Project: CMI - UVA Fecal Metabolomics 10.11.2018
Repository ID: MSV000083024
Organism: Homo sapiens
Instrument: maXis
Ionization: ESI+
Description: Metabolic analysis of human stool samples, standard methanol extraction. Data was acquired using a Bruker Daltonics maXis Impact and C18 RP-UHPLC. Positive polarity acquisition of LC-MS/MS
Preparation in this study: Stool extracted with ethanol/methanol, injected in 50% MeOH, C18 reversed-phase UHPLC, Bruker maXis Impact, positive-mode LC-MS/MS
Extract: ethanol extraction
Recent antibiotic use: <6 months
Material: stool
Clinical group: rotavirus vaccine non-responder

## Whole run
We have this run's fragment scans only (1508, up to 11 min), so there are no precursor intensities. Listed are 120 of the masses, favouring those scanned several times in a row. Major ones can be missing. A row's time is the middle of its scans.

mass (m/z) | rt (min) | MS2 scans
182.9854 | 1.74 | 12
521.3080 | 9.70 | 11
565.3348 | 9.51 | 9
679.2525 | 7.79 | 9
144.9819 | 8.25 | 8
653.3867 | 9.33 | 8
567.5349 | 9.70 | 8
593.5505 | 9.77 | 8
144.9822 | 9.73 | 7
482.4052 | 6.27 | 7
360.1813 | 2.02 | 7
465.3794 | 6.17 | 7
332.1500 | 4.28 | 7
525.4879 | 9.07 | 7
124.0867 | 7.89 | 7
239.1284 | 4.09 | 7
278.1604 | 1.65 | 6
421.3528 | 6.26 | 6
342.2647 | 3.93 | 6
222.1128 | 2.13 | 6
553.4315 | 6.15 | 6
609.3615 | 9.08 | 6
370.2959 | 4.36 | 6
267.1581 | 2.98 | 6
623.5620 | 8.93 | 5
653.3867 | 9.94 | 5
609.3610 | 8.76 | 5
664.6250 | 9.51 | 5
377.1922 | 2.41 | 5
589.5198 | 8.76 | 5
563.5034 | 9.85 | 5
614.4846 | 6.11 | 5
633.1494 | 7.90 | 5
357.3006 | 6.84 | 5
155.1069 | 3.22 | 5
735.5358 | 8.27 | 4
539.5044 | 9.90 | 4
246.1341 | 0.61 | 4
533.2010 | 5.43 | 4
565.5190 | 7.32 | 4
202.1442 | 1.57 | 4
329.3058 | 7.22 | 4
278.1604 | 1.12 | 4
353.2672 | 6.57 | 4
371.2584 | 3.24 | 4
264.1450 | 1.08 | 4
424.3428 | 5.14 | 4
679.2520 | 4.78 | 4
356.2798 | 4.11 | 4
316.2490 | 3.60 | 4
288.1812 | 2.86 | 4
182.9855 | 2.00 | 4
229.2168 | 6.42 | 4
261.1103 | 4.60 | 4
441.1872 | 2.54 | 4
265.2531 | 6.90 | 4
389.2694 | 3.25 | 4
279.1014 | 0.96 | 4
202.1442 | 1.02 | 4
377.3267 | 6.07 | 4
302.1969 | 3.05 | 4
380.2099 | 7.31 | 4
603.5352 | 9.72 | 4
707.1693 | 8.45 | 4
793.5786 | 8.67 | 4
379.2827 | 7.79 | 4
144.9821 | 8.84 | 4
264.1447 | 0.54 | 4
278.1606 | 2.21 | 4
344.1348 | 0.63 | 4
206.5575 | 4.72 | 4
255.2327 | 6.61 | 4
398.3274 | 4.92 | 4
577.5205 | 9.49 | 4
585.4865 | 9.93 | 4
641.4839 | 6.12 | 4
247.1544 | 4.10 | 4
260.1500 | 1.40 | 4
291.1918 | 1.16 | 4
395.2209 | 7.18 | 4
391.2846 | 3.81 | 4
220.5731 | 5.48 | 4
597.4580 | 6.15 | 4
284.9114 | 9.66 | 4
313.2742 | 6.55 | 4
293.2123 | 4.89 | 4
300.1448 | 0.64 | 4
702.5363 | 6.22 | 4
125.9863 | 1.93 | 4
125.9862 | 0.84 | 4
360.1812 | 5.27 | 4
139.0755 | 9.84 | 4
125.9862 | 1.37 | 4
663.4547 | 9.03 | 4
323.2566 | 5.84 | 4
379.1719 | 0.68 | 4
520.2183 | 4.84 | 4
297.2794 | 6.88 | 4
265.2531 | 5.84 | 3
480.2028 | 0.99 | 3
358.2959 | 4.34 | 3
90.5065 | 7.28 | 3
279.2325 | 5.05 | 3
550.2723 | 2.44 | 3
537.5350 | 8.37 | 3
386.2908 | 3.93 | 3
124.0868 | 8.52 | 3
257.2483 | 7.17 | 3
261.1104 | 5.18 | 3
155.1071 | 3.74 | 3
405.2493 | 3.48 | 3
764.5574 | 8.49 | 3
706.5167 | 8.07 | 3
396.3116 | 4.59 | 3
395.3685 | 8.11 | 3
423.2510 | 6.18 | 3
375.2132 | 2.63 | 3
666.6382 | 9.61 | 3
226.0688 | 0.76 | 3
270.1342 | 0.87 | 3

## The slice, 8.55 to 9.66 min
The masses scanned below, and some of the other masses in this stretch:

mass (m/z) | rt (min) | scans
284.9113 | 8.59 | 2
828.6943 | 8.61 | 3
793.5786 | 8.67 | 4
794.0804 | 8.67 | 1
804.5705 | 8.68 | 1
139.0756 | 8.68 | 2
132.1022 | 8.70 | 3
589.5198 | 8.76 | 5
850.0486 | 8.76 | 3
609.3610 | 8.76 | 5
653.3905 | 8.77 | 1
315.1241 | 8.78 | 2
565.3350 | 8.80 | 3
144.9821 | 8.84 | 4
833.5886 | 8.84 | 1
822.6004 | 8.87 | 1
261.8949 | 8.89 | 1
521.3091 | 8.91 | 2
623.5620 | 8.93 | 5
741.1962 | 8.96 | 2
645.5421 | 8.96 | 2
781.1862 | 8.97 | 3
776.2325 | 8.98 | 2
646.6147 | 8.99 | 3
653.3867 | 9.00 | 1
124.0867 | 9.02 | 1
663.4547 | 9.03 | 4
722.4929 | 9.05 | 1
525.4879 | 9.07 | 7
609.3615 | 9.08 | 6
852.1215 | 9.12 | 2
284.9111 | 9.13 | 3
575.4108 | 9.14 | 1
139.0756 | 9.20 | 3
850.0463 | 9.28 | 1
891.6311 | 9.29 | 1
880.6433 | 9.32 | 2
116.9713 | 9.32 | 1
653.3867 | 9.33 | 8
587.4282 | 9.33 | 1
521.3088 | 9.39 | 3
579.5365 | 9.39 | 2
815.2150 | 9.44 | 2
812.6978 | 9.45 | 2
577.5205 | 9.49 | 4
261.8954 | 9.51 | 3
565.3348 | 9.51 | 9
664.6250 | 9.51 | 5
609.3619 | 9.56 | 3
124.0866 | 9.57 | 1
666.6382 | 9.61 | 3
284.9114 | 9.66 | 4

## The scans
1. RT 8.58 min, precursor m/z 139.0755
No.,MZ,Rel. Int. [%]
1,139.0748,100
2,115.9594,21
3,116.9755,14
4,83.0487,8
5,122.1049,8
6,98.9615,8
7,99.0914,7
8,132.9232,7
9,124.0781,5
Tentative composition C8H11O2+.

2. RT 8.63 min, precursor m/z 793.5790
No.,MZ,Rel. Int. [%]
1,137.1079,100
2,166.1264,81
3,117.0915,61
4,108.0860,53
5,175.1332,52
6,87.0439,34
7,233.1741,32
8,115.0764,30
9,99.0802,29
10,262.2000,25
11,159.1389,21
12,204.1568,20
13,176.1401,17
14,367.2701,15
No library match. No confident formula. Small ions: 117.0915 C6H13O2+, 99.0802 C6H11O+, 87.0439 C4H7O2+.

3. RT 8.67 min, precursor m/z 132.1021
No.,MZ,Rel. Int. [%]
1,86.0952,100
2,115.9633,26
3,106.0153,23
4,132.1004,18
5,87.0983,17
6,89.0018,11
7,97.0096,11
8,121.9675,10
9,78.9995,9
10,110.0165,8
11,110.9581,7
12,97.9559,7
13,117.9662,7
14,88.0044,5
Ion formula C6H14NO2+; adduct and structure open. This scan alone may not settle the call.

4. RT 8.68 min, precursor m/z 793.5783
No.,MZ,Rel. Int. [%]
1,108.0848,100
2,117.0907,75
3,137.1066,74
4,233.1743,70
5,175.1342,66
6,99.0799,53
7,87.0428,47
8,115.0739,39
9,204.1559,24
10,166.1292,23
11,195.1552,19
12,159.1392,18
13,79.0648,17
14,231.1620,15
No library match. No confident formula. Small ions: 117.0907 C6H13O2+, 99.0799 C6H11O+.

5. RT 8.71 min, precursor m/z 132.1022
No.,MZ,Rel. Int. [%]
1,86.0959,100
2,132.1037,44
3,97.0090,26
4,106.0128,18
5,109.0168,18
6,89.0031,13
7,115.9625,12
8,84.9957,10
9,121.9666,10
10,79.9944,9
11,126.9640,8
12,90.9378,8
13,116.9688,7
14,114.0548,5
Ion formula C6H14NO2+; adduct and structure open. This scan alone may not settle the call.

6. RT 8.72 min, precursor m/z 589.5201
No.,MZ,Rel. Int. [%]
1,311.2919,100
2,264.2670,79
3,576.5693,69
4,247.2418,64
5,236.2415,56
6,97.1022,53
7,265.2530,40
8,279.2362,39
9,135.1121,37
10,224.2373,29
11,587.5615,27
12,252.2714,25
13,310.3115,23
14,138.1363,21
Tentative composition C38H69O4+. Some main peaks are unassigned, so the spectrum may be mixed.

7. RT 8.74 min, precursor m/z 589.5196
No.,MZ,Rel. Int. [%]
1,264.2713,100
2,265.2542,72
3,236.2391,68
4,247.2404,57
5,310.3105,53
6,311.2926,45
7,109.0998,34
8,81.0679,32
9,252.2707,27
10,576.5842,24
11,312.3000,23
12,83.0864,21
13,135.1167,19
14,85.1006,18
Tentative composition C38H69O4+. Some main peaks are unassigned, so the spectrum may be mixed.

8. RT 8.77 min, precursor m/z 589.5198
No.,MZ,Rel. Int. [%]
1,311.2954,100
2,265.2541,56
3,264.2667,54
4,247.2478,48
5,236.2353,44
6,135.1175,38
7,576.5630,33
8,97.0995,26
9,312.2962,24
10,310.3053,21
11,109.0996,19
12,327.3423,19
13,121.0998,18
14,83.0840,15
Ion formula C38H69O4+; adduct and structure open. Some main peaks are unassigned, so the spectrum may be mixed.

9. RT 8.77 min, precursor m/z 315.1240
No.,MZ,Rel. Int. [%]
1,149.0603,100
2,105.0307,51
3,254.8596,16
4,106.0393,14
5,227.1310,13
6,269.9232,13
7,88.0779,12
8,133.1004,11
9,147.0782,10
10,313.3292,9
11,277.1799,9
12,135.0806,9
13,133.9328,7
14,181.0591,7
[M+H]+ of C18H18O5; best candidate, uncertain: Diethylene glycol dibenzoate, O=C(OCCOCCOC(=O)c1ccccc1)c1ccccc1. Some main peaks are unassigned, so the spectrum may be mixed.

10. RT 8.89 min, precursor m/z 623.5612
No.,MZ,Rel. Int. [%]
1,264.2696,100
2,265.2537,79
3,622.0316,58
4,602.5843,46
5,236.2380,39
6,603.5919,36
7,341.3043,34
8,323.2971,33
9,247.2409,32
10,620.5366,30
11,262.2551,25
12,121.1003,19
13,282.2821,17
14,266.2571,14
Likely formula C39H74O5 ([M+H]+, ion C39H75O5+). Some main peaks are unassigned, so the spectrum may be mixed.

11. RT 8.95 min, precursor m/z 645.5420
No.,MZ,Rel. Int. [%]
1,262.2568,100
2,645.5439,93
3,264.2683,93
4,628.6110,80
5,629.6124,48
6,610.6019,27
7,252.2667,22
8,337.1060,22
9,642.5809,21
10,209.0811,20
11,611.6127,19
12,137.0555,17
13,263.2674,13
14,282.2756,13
Elutes with scan 10, and the two masses fit one molecule, C39H74O5, as [M+H]+ there and [M+Na]+ here. That would make the ion C39H74NaO5+.

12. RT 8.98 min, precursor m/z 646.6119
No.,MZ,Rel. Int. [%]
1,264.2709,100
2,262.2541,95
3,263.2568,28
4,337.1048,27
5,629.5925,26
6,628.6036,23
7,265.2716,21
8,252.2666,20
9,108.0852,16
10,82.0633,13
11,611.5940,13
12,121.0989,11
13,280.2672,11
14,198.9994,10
Ion formula C42H80NO3+; adduct and structure open. This scan alone may not settle the call.

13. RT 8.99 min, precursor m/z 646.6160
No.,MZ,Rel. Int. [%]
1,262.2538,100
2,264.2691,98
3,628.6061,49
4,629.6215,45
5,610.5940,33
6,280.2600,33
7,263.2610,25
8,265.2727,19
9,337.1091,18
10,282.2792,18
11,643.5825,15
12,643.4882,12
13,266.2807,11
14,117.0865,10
Cer 42:3;O2, C42H79NO3, [M+H]+; ceramide by its class-specific fragments.

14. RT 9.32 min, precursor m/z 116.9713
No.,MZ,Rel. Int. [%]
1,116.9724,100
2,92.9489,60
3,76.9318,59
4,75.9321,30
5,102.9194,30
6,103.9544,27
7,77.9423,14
Reads as inorganic or metal-containing ion.

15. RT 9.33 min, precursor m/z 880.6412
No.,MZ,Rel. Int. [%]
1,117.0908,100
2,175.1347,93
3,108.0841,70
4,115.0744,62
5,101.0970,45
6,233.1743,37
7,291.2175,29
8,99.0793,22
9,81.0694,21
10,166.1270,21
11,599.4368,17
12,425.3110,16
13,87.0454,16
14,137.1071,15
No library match. No confident formula. Small ions: 137.1071 C8H13N2+, 117.0908 C6H13O2+, 81.0694 C6H9+.

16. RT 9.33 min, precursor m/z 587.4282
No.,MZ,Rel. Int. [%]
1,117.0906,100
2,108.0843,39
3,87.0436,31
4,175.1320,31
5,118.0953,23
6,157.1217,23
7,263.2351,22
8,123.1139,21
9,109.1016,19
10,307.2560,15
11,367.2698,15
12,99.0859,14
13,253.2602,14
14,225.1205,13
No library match. No confident formula. Small ions: 117.0906 C6H13O2+, 109.1016 C8H13+, 87.0436 C4H7O2+.

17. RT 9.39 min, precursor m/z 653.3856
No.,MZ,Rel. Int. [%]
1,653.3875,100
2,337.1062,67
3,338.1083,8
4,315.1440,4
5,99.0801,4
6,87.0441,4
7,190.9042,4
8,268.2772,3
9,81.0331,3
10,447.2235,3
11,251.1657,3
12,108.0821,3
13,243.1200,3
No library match. No confident formula. Small ions: 99.0801 C6H11O+, 87.0441 C4H7O2+.

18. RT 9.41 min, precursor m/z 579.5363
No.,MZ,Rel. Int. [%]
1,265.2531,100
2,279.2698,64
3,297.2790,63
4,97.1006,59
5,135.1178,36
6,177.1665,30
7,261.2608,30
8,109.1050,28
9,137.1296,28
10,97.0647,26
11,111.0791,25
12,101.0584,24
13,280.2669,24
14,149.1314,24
Peaks explained: 297.2790 C19H37O2+, 265.2531 C18H33O+, 97.1006 C7H13+. Tentative composition C37H71O4+.

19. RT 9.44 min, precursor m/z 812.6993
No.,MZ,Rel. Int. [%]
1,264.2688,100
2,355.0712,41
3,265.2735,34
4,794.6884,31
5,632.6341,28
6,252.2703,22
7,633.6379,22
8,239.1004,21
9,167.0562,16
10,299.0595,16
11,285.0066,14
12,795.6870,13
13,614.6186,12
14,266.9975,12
HexCer 18:1;O2/24:0, C48H93NO8, [M+H]+; hexosylceramide by its class-specific fragments.

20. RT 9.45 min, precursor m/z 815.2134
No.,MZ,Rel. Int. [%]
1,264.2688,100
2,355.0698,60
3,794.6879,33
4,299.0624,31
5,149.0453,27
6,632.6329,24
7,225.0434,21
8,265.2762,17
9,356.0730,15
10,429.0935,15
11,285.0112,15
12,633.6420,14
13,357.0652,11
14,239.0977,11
Reads as siloxane background ion.

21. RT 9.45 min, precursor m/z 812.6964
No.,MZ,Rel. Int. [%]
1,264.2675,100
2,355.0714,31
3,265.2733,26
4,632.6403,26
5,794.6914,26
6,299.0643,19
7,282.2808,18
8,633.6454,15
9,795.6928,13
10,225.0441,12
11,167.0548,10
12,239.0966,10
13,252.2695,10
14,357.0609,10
Assigned ions: 264.2675 C18H34N+, 167.0548 C5H11O6+. HexCer 18:1;O2/24:0, C48H93NO8, [M+H]+; hexosylceramide by its class-specific fragments.

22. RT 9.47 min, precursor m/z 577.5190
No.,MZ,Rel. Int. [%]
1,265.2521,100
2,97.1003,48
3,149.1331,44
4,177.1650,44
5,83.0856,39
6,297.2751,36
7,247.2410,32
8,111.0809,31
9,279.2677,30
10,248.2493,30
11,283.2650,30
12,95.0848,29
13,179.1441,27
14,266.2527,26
Tentative composition C37H69O4+.

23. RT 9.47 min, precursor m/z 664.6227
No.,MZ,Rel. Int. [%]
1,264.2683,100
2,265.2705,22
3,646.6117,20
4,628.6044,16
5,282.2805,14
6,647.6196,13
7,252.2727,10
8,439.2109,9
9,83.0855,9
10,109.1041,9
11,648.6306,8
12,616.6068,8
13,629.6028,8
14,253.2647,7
Likely formula C42H81NO4 ([M+H]+, ion C42H82NO4+). This scan alone may not settle the call.

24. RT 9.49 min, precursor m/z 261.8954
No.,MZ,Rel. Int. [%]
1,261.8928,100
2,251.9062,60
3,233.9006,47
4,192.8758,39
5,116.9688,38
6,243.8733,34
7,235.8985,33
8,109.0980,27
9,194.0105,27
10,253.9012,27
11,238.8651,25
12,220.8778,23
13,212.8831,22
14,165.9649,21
Reads as inorganic or metal-containing ion.

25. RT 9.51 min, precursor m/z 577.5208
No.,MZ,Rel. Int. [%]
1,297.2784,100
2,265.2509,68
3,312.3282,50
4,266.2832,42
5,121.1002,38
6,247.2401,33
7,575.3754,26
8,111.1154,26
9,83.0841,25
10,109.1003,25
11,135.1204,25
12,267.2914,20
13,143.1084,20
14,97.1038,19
Tentative composition C37H69O4+.

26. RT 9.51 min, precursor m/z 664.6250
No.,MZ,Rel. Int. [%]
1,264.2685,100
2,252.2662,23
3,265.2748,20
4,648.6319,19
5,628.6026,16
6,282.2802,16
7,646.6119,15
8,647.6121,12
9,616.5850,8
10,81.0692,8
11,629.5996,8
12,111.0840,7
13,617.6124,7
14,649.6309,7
Likely formula C42H81NO4 ([M+H]+, ion C42H82NO4+). This scan alone may not settle the call.

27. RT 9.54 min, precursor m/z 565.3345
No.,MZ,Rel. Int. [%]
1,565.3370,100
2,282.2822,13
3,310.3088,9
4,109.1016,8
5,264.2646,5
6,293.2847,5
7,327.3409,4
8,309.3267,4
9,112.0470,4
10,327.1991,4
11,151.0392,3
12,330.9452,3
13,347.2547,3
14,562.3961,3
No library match. No confident formula. Small ions: 109.1016 C8H13+.

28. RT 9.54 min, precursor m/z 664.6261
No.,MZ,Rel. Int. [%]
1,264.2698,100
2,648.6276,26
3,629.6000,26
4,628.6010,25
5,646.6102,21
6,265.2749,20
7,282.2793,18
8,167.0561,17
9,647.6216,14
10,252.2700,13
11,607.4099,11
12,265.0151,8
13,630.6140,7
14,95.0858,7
Ion formula C42H82NO4+; adduct and structure open. This scan alone may not settle the call.

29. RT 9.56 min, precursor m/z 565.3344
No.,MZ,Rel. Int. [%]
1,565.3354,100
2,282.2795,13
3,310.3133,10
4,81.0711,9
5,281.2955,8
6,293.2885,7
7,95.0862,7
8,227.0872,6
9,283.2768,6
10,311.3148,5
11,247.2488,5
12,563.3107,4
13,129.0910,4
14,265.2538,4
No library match. No confident formula. Small ions: 129.0910 C7H13O2+.

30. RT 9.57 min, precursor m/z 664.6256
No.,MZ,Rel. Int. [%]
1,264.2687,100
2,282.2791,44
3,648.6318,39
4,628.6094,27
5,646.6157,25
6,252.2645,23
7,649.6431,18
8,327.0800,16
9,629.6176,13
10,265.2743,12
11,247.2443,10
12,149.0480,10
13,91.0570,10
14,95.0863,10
Likely formula C42H81NO4 ([M+H]+, ion C42H82NO4+).

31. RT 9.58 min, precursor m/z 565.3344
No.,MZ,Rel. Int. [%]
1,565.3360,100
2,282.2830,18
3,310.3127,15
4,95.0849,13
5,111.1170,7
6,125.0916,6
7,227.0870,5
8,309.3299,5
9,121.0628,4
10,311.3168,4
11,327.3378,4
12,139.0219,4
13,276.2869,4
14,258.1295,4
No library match. No confident formula. Small ions: 111.1170 C8H15+.

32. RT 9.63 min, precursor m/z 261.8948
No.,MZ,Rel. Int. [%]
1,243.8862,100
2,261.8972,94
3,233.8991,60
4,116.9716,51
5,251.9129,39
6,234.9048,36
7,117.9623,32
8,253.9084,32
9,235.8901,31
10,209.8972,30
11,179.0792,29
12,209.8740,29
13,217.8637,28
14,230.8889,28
Reads as inorganic or metal-containing ion.

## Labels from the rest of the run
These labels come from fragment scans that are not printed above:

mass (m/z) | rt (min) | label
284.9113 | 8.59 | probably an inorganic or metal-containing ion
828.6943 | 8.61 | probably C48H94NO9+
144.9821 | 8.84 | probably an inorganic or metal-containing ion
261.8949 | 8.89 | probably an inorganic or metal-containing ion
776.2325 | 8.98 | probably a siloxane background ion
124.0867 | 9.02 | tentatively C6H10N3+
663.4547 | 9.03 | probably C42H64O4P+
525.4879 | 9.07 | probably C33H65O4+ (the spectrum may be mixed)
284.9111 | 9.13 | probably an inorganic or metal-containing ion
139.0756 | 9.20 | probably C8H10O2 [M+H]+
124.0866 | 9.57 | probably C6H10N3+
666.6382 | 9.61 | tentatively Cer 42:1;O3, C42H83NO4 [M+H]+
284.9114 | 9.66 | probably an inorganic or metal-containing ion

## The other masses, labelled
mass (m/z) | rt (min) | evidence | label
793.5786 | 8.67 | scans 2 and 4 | unassigned
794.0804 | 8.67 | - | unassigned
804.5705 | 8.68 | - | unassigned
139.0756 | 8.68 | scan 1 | tentatively C8H11O2+
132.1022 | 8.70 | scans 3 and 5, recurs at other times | probably C6H14NO2+ (perhaps background, or a peak's tail)
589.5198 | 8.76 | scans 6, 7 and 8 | tentatively C38H69O4+ (the spectrum may be mixed)
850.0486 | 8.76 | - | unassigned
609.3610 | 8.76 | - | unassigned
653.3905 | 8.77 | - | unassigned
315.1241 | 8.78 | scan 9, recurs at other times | tentatively Diethylene glycol dibenzoate, C18H18O5 [M+H]+ (the spectrum may be mixed), usually a lab contaminant (perhaps background, or a peak's tail)
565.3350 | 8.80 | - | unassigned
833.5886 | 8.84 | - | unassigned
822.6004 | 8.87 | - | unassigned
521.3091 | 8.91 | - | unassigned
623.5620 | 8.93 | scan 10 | probably C39H74O5 [M+H]+ (the spectrum may be mixed)
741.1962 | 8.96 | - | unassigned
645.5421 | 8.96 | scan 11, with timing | probably [M+Na]+ of the molecule that gives 623.5620 (C39H74O5)
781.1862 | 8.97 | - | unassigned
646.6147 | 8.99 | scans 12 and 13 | Cer 42:3;O2, C42H79NO3 [M+H]+
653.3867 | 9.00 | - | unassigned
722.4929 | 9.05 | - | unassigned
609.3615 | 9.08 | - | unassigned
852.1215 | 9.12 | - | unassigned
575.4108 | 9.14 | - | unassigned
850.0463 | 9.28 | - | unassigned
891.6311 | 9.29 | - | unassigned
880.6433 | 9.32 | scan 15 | unassigned
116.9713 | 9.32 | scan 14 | probably an inorganic or metal-containing ion
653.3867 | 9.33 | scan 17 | unassigned
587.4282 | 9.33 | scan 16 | unassigned
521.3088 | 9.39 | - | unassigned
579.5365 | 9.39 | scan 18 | tentatively C37H71O4+
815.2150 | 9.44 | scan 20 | probably a siloxane background ion
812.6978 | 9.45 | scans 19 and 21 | HexCer 18:1;O2/24:0, C48H93NO8 [M+H]+
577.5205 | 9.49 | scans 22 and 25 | tentatively C37H69O4+
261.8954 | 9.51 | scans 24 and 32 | probably an inorganic or metal-containing ion
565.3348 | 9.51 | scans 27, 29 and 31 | unassigned
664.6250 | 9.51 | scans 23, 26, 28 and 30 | probably C42H81NO4 [M+H]+
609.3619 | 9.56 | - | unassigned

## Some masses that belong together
- At 8.93 min, 2 masses probably come from one molecule, C39H74O5: 623.5620 [M+H]+ and 645.5421 [M+Na]+.